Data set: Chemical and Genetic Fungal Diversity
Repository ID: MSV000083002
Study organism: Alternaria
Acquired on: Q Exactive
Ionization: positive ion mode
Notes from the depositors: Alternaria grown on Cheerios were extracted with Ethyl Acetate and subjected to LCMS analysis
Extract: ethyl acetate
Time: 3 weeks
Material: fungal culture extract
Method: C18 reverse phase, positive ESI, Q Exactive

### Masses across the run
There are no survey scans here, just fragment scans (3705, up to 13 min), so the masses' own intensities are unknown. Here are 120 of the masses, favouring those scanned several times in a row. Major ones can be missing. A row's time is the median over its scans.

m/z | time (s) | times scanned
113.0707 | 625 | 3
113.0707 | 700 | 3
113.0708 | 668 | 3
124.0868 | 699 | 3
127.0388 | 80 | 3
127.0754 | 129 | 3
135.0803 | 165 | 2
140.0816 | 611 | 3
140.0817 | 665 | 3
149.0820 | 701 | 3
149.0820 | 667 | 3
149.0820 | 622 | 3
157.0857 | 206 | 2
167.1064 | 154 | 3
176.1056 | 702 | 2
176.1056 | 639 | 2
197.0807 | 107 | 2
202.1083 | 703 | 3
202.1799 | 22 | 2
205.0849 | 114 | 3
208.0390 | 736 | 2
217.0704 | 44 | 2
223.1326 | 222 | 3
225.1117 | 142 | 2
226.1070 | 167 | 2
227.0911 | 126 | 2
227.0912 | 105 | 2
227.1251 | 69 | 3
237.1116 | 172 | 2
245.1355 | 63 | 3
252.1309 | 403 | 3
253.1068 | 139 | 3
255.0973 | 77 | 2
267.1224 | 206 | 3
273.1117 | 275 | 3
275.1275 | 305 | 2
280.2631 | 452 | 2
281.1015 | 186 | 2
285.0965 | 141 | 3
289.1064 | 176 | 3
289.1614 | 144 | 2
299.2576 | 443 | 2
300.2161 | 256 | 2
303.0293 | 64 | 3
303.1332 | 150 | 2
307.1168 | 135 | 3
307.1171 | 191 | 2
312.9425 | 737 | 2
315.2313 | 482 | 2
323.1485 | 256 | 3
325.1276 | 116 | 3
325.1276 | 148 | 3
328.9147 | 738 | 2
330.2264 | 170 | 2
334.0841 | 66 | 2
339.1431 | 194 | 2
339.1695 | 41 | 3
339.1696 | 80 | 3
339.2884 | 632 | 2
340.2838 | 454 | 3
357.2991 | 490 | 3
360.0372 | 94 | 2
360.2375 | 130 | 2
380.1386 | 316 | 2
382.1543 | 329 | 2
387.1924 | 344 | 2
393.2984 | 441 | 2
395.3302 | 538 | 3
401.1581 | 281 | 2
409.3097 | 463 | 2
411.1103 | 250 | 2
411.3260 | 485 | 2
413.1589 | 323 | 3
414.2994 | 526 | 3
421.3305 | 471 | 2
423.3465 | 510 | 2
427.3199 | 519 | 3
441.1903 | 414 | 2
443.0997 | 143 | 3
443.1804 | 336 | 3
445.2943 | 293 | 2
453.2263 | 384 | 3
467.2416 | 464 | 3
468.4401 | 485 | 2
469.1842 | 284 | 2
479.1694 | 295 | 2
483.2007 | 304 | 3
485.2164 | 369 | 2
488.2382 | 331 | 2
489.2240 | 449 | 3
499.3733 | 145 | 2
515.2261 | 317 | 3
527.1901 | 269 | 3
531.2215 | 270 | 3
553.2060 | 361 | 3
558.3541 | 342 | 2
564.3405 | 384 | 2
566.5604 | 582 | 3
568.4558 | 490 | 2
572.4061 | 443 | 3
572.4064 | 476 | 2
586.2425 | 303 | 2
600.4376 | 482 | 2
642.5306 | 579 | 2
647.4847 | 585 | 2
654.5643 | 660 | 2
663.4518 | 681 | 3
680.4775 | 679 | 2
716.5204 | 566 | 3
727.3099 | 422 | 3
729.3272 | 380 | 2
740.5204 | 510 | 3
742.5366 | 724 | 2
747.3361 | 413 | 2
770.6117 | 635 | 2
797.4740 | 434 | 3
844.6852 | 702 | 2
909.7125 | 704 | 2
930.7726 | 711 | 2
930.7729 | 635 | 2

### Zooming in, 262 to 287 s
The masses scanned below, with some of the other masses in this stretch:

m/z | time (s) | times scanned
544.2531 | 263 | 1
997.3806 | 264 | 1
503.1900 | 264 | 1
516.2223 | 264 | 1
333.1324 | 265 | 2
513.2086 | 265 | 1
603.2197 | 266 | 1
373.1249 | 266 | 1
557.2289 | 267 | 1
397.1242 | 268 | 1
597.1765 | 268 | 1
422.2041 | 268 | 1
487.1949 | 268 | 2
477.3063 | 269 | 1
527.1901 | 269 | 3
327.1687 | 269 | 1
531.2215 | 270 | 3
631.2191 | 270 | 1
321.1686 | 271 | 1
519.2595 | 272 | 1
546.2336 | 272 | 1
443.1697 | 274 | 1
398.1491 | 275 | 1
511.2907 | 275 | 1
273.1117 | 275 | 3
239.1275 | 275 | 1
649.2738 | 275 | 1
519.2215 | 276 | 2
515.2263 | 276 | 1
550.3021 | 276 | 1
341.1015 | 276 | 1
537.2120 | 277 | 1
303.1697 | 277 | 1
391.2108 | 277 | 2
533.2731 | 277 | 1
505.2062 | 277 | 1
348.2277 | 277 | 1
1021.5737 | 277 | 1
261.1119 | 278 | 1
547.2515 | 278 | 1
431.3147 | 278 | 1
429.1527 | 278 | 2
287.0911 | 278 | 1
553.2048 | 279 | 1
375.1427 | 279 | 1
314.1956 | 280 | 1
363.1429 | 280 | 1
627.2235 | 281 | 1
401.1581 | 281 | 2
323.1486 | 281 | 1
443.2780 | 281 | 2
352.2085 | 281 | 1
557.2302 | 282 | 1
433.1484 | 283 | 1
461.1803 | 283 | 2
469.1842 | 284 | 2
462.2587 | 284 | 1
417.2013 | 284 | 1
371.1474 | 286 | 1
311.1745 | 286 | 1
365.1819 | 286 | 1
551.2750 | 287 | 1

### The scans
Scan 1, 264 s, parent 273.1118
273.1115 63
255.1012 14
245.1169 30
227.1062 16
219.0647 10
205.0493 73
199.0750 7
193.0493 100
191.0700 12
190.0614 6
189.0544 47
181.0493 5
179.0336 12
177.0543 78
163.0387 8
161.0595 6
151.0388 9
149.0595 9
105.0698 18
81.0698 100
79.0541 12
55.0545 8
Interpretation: Ion formula C16H17O4+; adduct and structure open. Estimated probability 1.00.
Peak formulas, by exact mass: m/z 55.0545 C4H7+ | m/z 79.0541 C6H7+ (C10H10O4 lost) | m/z 81.0698 C6H9+ (C10H8O4 lost) | m/z 105.0698 C8H9+ (C8H8O4 lost) | m/z 149.0595 C9H9O2+ (C7H8O2 lost) | m/z 151.0388 C8H7O3+ (C8H10O lost) | m/z 161.0595 C10H9O2+ (C6H8O2 lost) | m/z 163.0387 C9H7O3+ (C7H10O lost) | m/z 177.0543 C10H9O3+ (C6H8O lost) | m/z 179.0336 C9H7O4+ (C7H10 lost) | m/z 181.0493 C9H9O4+ (C7H8 lost) | m/z 189.0544 C11H9O3+ (C5H8O lost) | m/z 191.0700 C11H11O3+ (C5H6O lost) | m/z 193.0493 C10H9O4+ (C6H8 lost) | m/z 199.0750 C13H11O2+ (C3H6O2 lost) | m/z 205.0493 C11H9O4+ (C5H8 lost) | m/z 219.0647 C12H11O4+ (C4H6 lost) | m/z 227.1062 C15H15O2+ (CH2O2 lost) | m/z 245.1169 C15H17O3+ (CO lost) | m/z 255.1012 C16H15O3+ (H2O lost) | m/z 273.1115 C16H17O4+ precursor

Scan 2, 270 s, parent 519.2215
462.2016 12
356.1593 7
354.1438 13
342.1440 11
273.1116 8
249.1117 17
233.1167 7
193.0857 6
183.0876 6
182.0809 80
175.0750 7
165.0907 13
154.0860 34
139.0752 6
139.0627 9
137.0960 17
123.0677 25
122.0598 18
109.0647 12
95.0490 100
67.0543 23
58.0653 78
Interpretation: Ion formula C27H35O10+; adduct and structure open. A better scan would help confirm this.

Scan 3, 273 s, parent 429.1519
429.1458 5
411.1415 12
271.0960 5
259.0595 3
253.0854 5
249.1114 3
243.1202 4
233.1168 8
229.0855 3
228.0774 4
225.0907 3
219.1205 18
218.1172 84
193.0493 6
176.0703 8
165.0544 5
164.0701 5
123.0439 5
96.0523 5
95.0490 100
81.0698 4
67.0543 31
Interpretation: Neutral losses: H2O to 411.1415. Fragments with one fitting formula: 95.0490 C6H7O+, 67.0543 C5H7+. No formula scored well. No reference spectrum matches.

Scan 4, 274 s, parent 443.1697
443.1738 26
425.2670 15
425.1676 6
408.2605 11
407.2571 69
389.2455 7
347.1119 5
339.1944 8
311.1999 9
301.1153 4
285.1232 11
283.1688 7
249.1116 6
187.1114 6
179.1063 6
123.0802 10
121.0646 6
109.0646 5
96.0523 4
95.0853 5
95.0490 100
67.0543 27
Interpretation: Likely formula C24H26O8 ([M+H]+, ion C24H27O8+). Estimated probability 0.82.
Peak formulas, by exact mass: m/z 67.0543 C5H7+ | m/z 95.0490 C6H7O+ | m/z 95.0853 C7H11+ | m/z 109.0646 C7H9O+ | m/z 121.0646 C8H9O+ | m/z 123.0802 C8H11O+ | m/z 179.1063 C11H15O2+ | m/z 187.1114 C13H15O+ | m/z 249.1116 C14H17O4+ (C10H10O4 lost) | m/z 283.1688 C19H23O2+ (C5H4O6 lost) | m/z 311.1999 C21H27O2+ (C3O6 lost) | m/z 347.1119 C18H19O7+ (C6H8O lost) | m/z 443.1738 C24H27O8+ precursor

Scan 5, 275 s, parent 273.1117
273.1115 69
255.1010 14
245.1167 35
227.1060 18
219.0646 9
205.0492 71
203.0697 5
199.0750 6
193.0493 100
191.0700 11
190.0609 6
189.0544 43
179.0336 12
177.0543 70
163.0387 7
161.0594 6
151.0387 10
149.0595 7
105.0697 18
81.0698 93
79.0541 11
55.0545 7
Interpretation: Ion formula C16H17O4+; adduct and structure open. Estimated probability 1.00.
Peak formulas, by exact mass: m/z 55.0545 C4H7+ | m/z 79.0541 C6H7+ (C10H10O4 lost) | m/z 81.0698 C6H9+ (C10H8O4 lost) | m/z 105.0697 C8H9+ (C8H8O4 lost) | m/z 149.0595 C9H9O2+ (C7H8O2 lost) | m/z 151.0387 C8H7O3+ (C8H10O lost) | m/z 161.0594 C10H9O2+ (C6H8O2 lost) | m/z 163.0387 C9H7O3+ (C7H10O lost) | m/z 177.0543 C10H9O3+ (C6H8O lost) | m/z 179.0336 C9H7O4+ (C7H10 lost) | m/z 189.0544 C11H9O3+ (C5H8O lost) | m/z 191.0700 C11H11O3+ (C5H6O lost) | m/z 193.0493 C10H9O4+ (C6H8 lost) | m/z 199.0750 C13H11O2+ (C3H6O2 lost) | m/z 203.0697 C12H11O3+ (C4H6O lost) | m/z 205.0492 C11H9O4+ (C5H8 lost) | m/z 219.0646 C12H11O4+ (C4H6 lost) | m/z 227.1060 C15H15O2+ (CH2O2 lost) | m/z 245.1167 C15H17O3+ (CO lost) | m/z 255.1010 C16H15O3+ (H2O lost) | m/z 273.1115 C16H17O4+ precursor

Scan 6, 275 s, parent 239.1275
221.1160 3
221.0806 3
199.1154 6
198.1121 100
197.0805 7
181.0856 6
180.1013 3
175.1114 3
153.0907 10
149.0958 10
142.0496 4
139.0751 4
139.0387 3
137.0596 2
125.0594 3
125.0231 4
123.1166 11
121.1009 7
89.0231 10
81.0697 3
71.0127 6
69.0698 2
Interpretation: Likely formula C13H18O4 ([M+H]+, ion C13H19O4+). Some main peaks are unassigned, so the spectrum may be mixed.

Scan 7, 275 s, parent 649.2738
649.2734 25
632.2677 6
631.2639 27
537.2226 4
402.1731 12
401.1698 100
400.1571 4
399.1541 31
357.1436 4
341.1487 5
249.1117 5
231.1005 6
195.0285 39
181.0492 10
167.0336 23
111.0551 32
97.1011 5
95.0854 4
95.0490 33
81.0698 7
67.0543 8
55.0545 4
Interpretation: Neutral losses: H2O to 631.2639. Ranked ion formulas (unconfirmed): C35H41N2O10+ 0.64; C34H38N6NaO6+ 0.23. Top candidate: [M+H]+ of C35H40N2O10. Assuming C35H41N2O10+: fragments: 631.2639 C35H39N2O9+, 537.2226 C29H33N2O8+, 401.1698 C21H25N2O6+, 399.1541 C21H23N2O6+, 357.1436 C19H21N2O5+, 341.1487 C19H21N2O4+, 249.1117 C14H17O4+, 231.1005 C14H15O3+, 195.0285 C9H7O5+, 181.0492 C9H9O4+, 167.0336 C8H7O4+, 111.0551 C5H7N2O+, 97.1011 C7H13+, 95.0854 C7H11+, 95.0490 C6H7O+, 81.0698 C6H9+, 67.0543 C5H7+, 55.0545 C4H7+. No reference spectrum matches.

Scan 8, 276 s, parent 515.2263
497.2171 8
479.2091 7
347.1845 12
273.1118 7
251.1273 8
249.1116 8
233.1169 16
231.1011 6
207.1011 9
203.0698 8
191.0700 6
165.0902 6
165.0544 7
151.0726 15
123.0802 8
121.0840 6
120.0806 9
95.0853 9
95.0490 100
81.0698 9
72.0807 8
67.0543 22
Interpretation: Likely formula C28H34O9 ([M+H]+, ion C28H35O9+). Estimated probability 0.73.
Peak formulas, by exact mass: m/z 67.0543 C5H7+ | m/z 81.0698 C6H9+ | m/z 95.0490 C6H7O+ | m/z 95.0853 C7H11+ | m/z 123.0802 C8H11O+ | m/z 165.0544 C9H9O3+ | m/z 165.0902 C10H13O2+ | m/z 191.0700 C11H11O3+ | m/z 203.0698 C12H11O3+ | m/z 207.1011 C12H15O3+ | m/z 231.1011 C14H15O3+ | m/z 233.1169 C14H17O3+ | m/z 249.1116 C14H17O4+ | m/z 251.1273 C14H19O4+ | m/z 273.1118 C16H17O4+ | m/z 347.1845 C20H27O5+ (C8H8O4 lost) | m/z 497.2171 C28H33O8+ (H2O lost)

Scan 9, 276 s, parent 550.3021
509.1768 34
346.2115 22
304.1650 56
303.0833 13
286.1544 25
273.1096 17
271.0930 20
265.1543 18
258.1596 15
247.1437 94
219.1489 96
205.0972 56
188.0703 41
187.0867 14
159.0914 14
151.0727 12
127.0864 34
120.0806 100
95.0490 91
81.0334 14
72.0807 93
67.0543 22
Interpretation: Likely formula C30H39N5O5 ([M+H]+, ion C30H40N5O5+). Estimated probability 0.96.
Peak formulas, by exact mass: m/z 67.0543 C5H7+ | m/z 72.0807 C4H10N+ | m/z 81.0334 C5H5O+ | m/z 95.0490 C6H7O+ | m/z 120.0806 C8H10N+ | m/z 127.0864 C6H11N2O+ | m/z 159.0914 C10H11N2+ | m/z 187.0867 C11H11N2O+ | m/z 188.0703 C11H10NO2+ | m/z 205.0972 C11H13N2O2+ | m/z 219.1489 C13H19N2O+ | m/z 247.1437 C14H19N2O2+ | m/z 258.1596 C15H20N3O+ | m/z 265.1543 C14H21N2O3+ | m/z 273.1096 C14H15N3O3+• | m/z 286.1544 C16H20N3O2+ | m/z 304.1650 C16H22N3O3+ | m/z 346.2115 C19H28N3O3+
Ranked candidates for C30H39N5O5 [M+H]+: CC(C)C(NC(=O)C(N)Cc1ccccc1)C(=O)NC(C(=O)NC(Cc1c[nH]c2ccccc12)C(=O)O)C(C)C (in silico), p=0.16 | other, p=0.84

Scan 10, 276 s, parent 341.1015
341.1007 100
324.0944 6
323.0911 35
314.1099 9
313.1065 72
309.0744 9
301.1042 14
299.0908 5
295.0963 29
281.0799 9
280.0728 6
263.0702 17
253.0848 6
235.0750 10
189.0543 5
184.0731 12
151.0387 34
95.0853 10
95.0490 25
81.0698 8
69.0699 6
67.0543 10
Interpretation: Ion formula C19H17O6+; adduct and structure open. Estimated probability 0.99.
Peak formulas, by exact mass: m/z 67.0543 C5H7+ | m/z 69.0699 C5H9+ | m/z 81.0698 C6H9+ | m/z 95.0490 C6H7O+ | m/z 95.0853 C7H11+ | m/z 151.0387 C8H7O3+ (C11H10O3 lost) | m/z 189.0543 C11H9O3+ (C8H8O3 lost) | m/z 235.0750 C16H11O2+ (C3H6O4 lost) | m/z 253.0848 C16H13O3+ (C3H4O3 lost) | m/z 263.0702 C17H11O3+ (C2H6O3 lost) | m/z 281.0799 C17H13O4+ (C2H4O2 lost) | m/z 295.0963 C18H15O4+ (CH2O2 lost) | m/z 299.0908 C17H15O5+ (C2H2O lost) | m/z 309.0744 C18H13O5+ (CH4O lost) | m/z 313.1065 C18H17O5+ (CO lost) | m/z 323.0911 C19H15O5+ (H2O lost) | m/z 341.1007 C19H17O6+ precursor

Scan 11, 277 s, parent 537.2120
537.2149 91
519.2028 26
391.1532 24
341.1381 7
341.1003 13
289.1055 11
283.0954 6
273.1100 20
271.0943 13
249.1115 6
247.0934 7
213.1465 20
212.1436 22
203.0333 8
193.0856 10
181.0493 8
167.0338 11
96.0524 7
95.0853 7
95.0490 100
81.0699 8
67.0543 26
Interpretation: Best ion formula, uncertain: C31H29N4O5+. Estimated probability 0.58.
Peak formulas, by exact mass: m/z 67.0543 C5H7+ | m/z 81.0699 C6H9+ | m/z 95.0490 C6H7O+ | m/z 95.0853 C7H11+ | m/z 167.0338 C8H7O4+ | m/z 181.0493 C9H9O4+ | m/z 193.0856 C11H13O3+ | m/z 203.0333 C11H7O4+ | m/z 212.1436 C15H18N+ | m/z 249.1115 C14H17O4+ | m/z 271.0943 C14H13N3O3+• | m/z 273.1100 C14H15N3O3+• | m/z 283.0954 C17H15O4+ | m/z 289.1055 C14H15N3O4+• | m/z 341.1003 C17H15N3O5+• | m/z 391.1532 C24H23O5+ (C7H6N4 lost) | m/z 519.2028 C31H27N4O4+ (H2O lost) | m/z 537.2149 C31H29N4O5+ precursor

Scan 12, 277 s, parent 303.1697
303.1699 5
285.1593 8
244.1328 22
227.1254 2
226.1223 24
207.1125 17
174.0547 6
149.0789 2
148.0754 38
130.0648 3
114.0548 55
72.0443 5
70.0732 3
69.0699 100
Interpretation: Ion formula C17H23N2O3+; adduct and structure open. Estimated probability 1.00.
Peak formulas, by exact mass: m/z 69.0699 C5H9+ | m/z 72.0443 C3H6NO+ | m/z 114.0548 C5H8NO2+ (C12H15NO lost) | m/z 148.0754 C9H10NO+ (C8H13NO2 lost) | m/z 174.0547 C10H8NO2+ (C7H15NO lost) | m/z 207.1125 C11H15N2O2+ (C6H8O lost) | m/z 226.1223 C15H16NO+ (C2H7NO2 lost) | m/z 244.1328 C15H18NO2+ (C2H5NO lost) | m/z 285.1593 C17H21N2O2+ (H2O lost) | m/z 303.1699 C17H23N2O3+ precursor

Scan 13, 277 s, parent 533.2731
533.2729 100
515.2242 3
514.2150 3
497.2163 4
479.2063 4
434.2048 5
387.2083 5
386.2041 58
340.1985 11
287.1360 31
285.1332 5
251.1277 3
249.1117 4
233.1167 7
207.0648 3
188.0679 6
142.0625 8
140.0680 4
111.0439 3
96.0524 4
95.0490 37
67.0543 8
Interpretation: Likely formula C28H38N4O5 ([M+Na]+, ion C28H38N4NaO5+). Estimated probability 0.99.
Peak formulas, by exact mass: m/z 67.0543 C5H7+ | m/z 95.0490 C6H7O+ | m/z 111.0439 C6H7O2+ | m/z 140.0680 C5H11NNaO2+ | m/z 142.0625 C8H9NNa+ | m/z 188.0679 C9H11NNaO2+ | m/z 233.1167 C14H17O3+ | m/z 251.1277 C14H19O4+ | m/z 287.1360 C14H20N2NaO3+ | m/z 340.1985 C18H27N3NaO2+ (C10H11NO3 lost) | m/z 386.2041 C19H29N3NaO4+ (C9H9NO lost) | m/z 434.2048 C23H29N3NaO4+ (C5H9NO lost) | m/z 533.2729 C28H38N4NaO5+ precursor
Ranked candidates for C28H38N4O5 [M+Na]+: Bilaid A, CC(C)C(NC(=O)C(N)Cc1ccccc1)C(=O)NC(C(=O)NC(Cc1ccccc1)C(=O)O)C(C)C, p=0.10 | CC(C)C(N)C(=O)NC(Cc1ccccc1)C(=O)NC(C(=O)NC(Cc1ccccc1)C(=O)O)C(C)C (in silico), p=0.03 | other, p=0.87

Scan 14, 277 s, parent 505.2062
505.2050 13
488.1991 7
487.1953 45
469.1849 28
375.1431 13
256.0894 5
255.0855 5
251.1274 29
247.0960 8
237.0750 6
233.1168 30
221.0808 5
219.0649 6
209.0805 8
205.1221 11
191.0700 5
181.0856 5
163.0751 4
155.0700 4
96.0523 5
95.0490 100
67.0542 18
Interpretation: Ion formula C26H33O10+; adduct and structure open. Estimated probability 1.00.
Peak formulas, by exact mass: m/z 67.0542 C5H7+ | m/z 95.0490 C6H7O+ | m/z 155.0700 C8H11O3+ | m/z 163.0751 C10H11O2+ | m/z 181.0856 C10H13O3+ | m/z 191.0700 C11H11O3+ | m/z 205.1221 C13H17O2+ | m/z 209.0805 C11H13O4+ | m/z 219.0649 C12H11O4+ | m/z 221.0808 C12H13O4+ | m/z 233.1168 C14H17O3+ | m/z 237.0750 C12H13O5+ | m/z 247.0960 C14H15O4+ | m/z 251.1274 C14H19O4+ | m/z 255.0855 C12H15O6+ | m/z 375.1431 C20H23O7+ (C6H10O3 lost) | m/z 469.1849 C26H29O8+ (2 H2O lost) | m/z 487.1953 C26H31O9+ (H2O lost) | m/z 505.2050 C26H33O10+ precursor

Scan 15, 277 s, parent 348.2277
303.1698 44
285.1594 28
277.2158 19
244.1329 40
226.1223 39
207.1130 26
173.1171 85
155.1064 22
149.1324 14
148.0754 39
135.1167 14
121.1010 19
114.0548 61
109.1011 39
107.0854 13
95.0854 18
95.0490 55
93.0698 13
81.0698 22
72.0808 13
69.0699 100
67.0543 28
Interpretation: Neutral losses: C2H7N to 303.1698. Ranked ion formulas (unconfirmed): C19H30N3O3+ 0.77. Top candidate: [M+H]+ of C19H29N3O3. Assuming C19H30N3O3+: assigned product ions: 303.1698 C17H23N2O3+, 285.1594 C17H21N2O2+, 277.2158 C18H29O2+, 244.1329 C15H18NO2+, 207.1130 C11H15N2O2+, 173.1171 C9H17O3+, 155.1064 C9H15O2+, 149.1324 C11H17+, 148.0754 C9H10NO+, 135.1167 C10H15+, 121.1010 C9H13+, 114.0548 C5H8NO2+, 109.1011 C8H13+, 107.0854 C8H11+, 95.0854 C7H11+, 95.0490 C6H7O+, 93.0698 C7H9+, 81.0698 C6H9+, 72.0808 C4H10N+, 69.0699 C5H9+, 67.0543 C5H7+. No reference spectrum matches.

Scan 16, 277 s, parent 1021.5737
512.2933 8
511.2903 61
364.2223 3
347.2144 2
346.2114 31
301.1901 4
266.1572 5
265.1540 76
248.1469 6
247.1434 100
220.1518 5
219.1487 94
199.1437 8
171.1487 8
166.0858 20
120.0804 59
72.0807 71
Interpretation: Comes out with scan 13, and together they fit one molecule, C28H38N4O5, as [M+Na]+ there and [2M+H]+ here. The ion is then C56H77N8O10+.
Peak formulas, by exact mass: m/z 72.0807 C4H10N+ | m/z 120.0804 C8H10N+ | m/z 166.0858 C9H12NO2+ | m/z 171.1487 C9H19N2O+ | m/z 199.1437 C10H19N2O2+ | m/z 219.1487 C13H19N2O+ | m/z 247.1434 C14H19N2O2+ | m/z 265.1540 C14H21N2O3+ | m/z 301.1901 C18H25N2O2+ | m/z 346.2114 C19H28N3O3+

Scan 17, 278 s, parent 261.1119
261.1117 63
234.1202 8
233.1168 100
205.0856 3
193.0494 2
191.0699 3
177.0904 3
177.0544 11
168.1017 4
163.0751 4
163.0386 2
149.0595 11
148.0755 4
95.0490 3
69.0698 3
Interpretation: Ion formula C15H17O4+; adduct and structure open. Estimated probability 1.00.
Peak formulas, by exact mass: m/z 149.0595 C9H9O2+ (C6H8O2 lost) | m/z 177.0544 C10H9O3+ (C5H8O lost) | m/z 233.1168 C14H17O3+ (CO lost) | m/z 261.1117 C15H17O4+ precursor

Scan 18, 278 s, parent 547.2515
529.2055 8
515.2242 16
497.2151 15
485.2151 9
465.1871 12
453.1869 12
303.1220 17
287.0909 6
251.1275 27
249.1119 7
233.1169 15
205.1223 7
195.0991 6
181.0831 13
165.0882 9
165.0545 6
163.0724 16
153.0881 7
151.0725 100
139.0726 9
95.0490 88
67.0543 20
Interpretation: Fragments with one fitting formula: 95.0490 C6H7O+, 67.0543 C5H7+. Ranked ion formulas (unconfirmed): C27H40NaO10+ 0.10. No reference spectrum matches.

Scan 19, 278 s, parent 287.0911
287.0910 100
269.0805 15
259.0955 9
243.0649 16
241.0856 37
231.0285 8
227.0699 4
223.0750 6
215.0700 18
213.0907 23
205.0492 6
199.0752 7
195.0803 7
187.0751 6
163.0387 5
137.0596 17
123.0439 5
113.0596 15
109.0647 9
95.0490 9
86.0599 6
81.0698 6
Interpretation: Ion formula C16H15O5+; adduct and structure open. Estimated probability 1.00.
Peak formulas, by exact mass: m/z 81.0698 C6H9+ | m/z 95.0490 C6H7O+ (C10H8O4 lost) | m/z 109.0647 C7H9O+ (C9H6O4 lost) | m/z 113.0596 C6H9O2+ (C10H6O3 lost) | m/z 123.0439 C7H7O2+ (C9H8O3 lost) | m/z 137.0596 C8H9O2+ (C8H6O3 lost) | m/z 163.0387 C9H7O3+ (C7H8O2 lost) | m/z 187.0751 C12H11O2+ (C4H4O3 lost) | m/z 195.0803 C14H11O+ (C2H4O4 lost) | m/z 199.0752 C13H11O2+ (C3H4O3 lost) | m/z 205.0492 C11H9O4+ (C5H6O lost) | m/z 213.0907 C14H13O2+ (C2H2O3 lost) | m/z 215.0700 C13H11O3+ (C3H4O2 lost) | m/z 223.0750 C15H11O2+ (CH2O2 + H2O lost) | m/z 227.0699 C14H11O3+ (C2H4O2 lost) | m/z 231.0285 C12H7O5+ (C4H8 lost) | m/z 241.0856 C15H13O3+ (CH2O2 lost) | m/z 243.0649 C14H11O4+ (C2H4O lost) | m/z 259.0955 C15H15O4+ (CO lost) | m/z 269.0805 C16H13O4+ (H2O lost) | m/z 287.0910 C16H15O5+ precursor

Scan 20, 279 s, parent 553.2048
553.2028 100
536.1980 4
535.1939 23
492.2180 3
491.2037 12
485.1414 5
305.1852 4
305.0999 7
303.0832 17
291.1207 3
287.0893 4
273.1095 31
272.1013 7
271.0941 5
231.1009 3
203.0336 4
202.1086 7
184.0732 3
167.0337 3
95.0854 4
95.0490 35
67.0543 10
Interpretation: Neutral losses: H2O to 535.1939, C5H8 to 485.1414. Fragments with one fitting formula: 95.0854 C7H11+, 95.0490 C6H7O+, 67.0543 C5H7+. Ranked ion formulas (unconfirmed): C29H30N4NaO6+ 0.22. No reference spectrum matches.

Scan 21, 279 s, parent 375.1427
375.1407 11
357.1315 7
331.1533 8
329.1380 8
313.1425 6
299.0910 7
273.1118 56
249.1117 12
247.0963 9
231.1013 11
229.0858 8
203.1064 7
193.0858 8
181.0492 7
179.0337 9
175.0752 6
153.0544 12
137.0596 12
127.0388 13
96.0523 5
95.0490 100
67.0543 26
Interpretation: Likely formula C20H22O7 ([M+H]+, ion C20H23O7+). Estimated probability 0.91.
Peak formulas, by exact mass: m/z 67.0543 C5H7+ | m/z 95.0490 C6H7O+ | m/z 127.0388 C6H7O3+ | m/z 137.0596 C8H9O2+ | m/z 153.0544 C8H9O3+ | m/z 175.0752 C11H11O2+ | m/z 179.0337 C9H7O4+ (C11H16O3 lost) | m/z 181.0492 C9H9O4+ (C11H14O3 lost) | m/z 193.0858 C11H13O3+ (C9H10O4 lost) | m/z 203.1064 C13H15O2+ (C7H8O5 lost) | m/z 229.0858 C14H13O3+ (C6H10O4 lost) | m/z 231.1013 C14H15O3+ (C6H8O4 lost) | m/z 247.0963 C14H15O4+ (C6H8O3 lost) | m/z 249.1117 C14H17O4+ (C6H6O3 lost) | m/z 273.1118 C16H17O4+ (C4H6O3 lost) | m/z 299.0910 C17H15O5+ (C3H8O2 lost) | m/z 313.1425 C19H21O4+ (CH2O3 lost) | m/z 329.1380 C19H21O5+ (CH2O2 lost) | m/z 331.1533 C19H23O5+ (CO2 lost) | m/z 375.1407 C20H23O7+ precursor

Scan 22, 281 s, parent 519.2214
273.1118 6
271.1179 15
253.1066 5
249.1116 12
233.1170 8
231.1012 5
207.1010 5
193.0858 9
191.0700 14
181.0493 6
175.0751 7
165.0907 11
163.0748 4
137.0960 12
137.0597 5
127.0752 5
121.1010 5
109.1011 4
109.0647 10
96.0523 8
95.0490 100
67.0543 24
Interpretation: Ion formula C27H35O10+; adduct and structure open. Estimated probability 1.00.
Peak formulas, by exact mass: m/z 67.0543 C5H7+ | m/z 95.0490 C6H7O+ | m/z 109.0647 C7H9O+ | m/z 109.1011 C8H13+ | m/z 121.1010 C9H13+ | m/z 127.0752 C7H11O2+ | m/z 137.0597 C8H9O2+ | m/z 137.0960 C9H13O+ | m/z 163.0748 C10H11O2+ | m/z 165.0907 C10H13O2+ | m/z 175.0751 C11H11O2+ | m/z 181.0493 C9H9O4+ | m/z 191.0700 C11H11O3+ | m/z 193.0858 C11H13O3+ | m/z 207.1010 C12H15O3+ | m/z 231.1012 C14H15O3+ | m/z 233.1170 C14H17O3+ | m/z 249.1116 C14H17O4+ | m/z 253.1066 C13H17O5+ | m/z 271.1179 C13H19O6+ | m/z 273.1118 C16H17O4+

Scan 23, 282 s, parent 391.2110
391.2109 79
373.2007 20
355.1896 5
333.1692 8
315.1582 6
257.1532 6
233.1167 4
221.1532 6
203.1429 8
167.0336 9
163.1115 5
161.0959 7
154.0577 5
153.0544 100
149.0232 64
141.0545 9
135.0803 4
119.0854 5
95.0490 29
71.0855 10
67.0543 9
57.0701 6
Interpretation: Ion formula C22H31O6+; adduct and structure open. Estimated probability 1.00.
Peak formulas, by exact mass: m/z 57.0701 C4H9+ | m/z 67.0543 C5H7+ | m/z 71.0855 C5H11+ | m/z 95.0490 C6H7O+ | m/z 119.0854 C9H11+ | m/z 141.0545 C7H9O3+ | m/z 149.0232 C8H5O3+ | m/z 153.0544 C8H9O3+ | m/z 161.0959 C11H13O+ | m/z 163.1115 C11H15O+ | m/z 167.0336 C8H7O4+ | m/z 203.1429 C14H19O+ (C8H12O5 lost) | m/z 221.1532 C14H21O2+ (C8H10O4 lost) | m/z 233.1167 C14H17O3+ (C8H14O3 lost) | m/z 257.1532 C17H21O2+ (C5H10O4 lost) | m/z 315.1582 C19H23O4+ (C3H8O2 lost) | m/z 333.1692 C19H25O5+ (C3H6O lost) | m/z 355.1896 C22H27O4+ (2 H2O lost) | m/z 373.2007 C22H29O5+ (H2O lost) | m/z 391.2109 C22H31O6+ precursor

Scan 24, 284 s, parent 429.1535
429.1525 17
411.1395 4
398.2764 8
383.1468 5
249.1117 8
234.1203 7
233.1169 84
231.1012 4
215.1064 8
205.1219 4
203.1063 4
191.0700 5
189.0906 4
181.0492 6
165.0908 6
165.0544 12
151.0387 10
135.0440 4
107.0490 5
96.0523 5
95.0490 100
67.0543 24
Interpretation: Ion formula C23H25O8+; adduct and structure open. Estimated probability 1.00.
Peak formulas, by exact mass: m/z 67.0543 C5H7+ | m/z 95.0490 C6H7O+ | m/z 107.0490 C7H7O+ | m/z 135.0440 C8H7O2+ | m/z 151.0387 C8H7O3+ | m/z 165.0544 C9H9O3+ | m/z 165.0908 C10H13O2+ | m/z 181.0492 C9H9O4+ | m/z 189.0906 C12H13O2+ | m/z 191.0700 C11H11O3+ | m/z 203.1063 C13H15O2+ | m/z 205.1219 C13H17O2+ | m/z 215.1064 C14H15O2+ | m/z 233.1169 C14H17O3+ (C9H8O5 lost) | m/z 249.1117 C14H17O4+ (C9H8O4 lost) | m/z 429.1525 C23H25O8+ precursor

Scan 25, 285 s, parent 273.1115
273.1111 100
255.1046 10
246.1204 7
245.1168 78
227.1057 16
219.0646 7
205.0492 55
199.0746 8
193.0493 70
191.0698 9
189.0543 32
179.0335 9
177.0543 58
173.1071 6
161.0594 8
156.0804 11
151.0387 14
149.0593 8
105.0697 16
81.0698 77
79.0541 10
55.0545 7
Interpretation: Ion formula C16H17O4+; adduct and structure open. Estimated probability 1.00.
Peak formulas, by exact mass: m/z 55.0545 C4H7+ | m/z 79.0541 C6H7+ (C10H10O4 lost) | m/z 81.0698 C6H9+ (C10H8O4 lost) | m/z 105.0697 C8H9+ (C8H8O4 lost) | m/z 149.0593 C9H9O2+ (C7H8O2 lost) | m/z 151.0387 C8H7O3+ (C8H10O lost) | m/z 161.0594 C10H9O2+ (C6H8O2 lost) | m/z 177.0543 C10H9O3+ (C6H8O lost) | m/z 179.0335 C9H7O4+ (C7H10 lost) | m/z 189.0543 C11H9O3+ (C5H8O lost) | m/z 191.0698 C11H11O3+ (C5H6O lost) | m/z 193.0493 C10H9O4+ (C6H8 lost) | m/z 199.0746 C13H11O2+ (C3H6O2 lost) | m/z 205.0492 C11H9O4+ (C5H8 lost) | m/z 219.0646 C12H11O4+ (C4H6 lost) | m/z 227.1057 C15H15O2+ (CH2O2 lost) | m/z 245.1168 C15H17O3+ (CO lost) | m/z 273.1111 C16H17O4+ precursor

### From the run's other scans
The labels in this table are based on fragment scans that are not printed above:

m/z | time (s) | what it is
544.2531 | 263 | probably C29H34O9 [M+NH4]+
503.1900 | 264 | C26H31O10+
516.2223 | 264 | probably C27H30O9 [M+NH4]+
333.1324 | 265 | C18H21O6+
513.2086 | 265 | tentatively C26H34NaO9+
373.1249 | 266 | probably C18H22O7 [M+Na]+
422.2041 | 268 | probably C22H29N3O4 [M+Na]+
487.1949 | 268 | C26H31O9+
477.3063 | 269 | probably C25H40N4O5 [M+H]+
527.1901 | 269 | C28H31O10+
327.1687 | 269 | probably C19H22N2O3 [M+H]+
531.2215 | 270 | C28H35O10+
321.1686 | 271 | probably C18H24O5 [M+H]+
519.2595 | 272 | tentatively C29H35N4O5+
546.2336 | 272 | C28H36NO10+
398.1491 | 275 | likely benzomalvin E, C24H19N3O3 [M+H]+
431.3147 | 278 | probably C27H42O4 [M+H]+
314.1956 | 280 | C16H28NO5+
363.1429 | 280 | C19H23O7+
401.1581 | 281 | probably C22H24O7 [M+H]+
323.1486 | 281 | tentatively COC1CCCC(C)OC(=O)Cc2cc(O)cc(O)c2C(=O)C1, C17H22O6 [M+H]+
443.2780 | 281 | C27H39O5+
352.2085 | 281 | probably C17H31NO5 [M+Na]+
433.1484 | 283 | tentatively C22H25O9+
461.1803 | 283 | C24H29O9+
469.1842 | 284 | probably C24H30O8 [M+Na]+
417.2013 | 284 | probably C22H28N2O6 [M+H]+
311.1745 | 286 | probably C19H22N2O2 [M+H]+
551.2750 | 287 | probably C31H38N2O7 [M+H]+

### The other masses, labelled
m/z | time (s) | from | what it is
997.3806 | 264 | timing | probably [2M+H]+ of the molecule that gives 516.2223 (C27H30O9)
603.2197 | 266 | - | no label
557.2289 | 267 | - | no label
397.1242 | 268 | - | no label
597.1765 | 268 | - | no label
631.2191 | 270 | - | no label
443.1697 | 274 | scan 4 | probably C24H26O8 [M+H]+
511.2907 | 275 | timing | probably [M+H]+ of the molecule that gives 533.2731 (C28H38N4O5)
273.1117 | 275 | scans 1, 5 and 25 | C16H17O4+
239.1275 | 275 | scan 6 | probably C13H18O4 [M+H]+ (the spectrum may be mixed)
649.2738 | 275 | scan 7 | no label
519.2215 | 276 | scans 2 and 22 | probably C27H35O10+
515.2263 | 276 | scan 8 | probably C28H34O9 [M+H]+
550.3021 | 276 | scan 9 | probably C30H39N5O5 [M+H]+
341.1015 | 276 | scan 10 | C19H17O6+
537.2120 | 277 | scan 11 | tentatively C31H29N4O5+
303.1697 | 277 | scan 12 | C17H23N2O3+
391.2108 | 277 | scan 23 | C22H31O6+
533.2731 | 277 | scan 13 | probably C28H38N4O5 [M+Na]+
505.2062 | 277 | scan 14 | C26H33O10+
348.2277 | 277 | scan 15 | no label
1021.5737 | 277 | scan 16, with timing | probably [2M+H]+ of the molecule that gives 533.2731 (C28H38N4O5)
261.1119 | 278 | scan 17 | C15H17O4+
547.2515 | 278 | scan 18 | no label
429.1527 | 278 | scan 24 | C23H25O8+
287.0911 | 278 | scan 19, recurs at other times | C16H15O5+ (perhaps background, or a peak's tail)
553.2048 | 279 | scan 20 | no label
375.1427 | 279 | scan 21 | probably C20H22O7 [M+H]+
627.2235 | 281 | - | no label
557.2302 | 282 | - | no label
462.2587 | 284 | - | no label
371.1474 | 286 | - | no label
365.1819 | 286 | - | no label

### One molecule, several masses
- At 264 s, 2 masses probably come from one molecule, C27H30O9: 516.2223 [M+NH4]+ and 997.3806 [2M+H]+.
- At 277 s, 3 masses probably come from one molecule, C28H38N4O5: 533.2731 [M+Na]+, 511.2907 [M+H]+ and 1021.5737 [2M+H]+.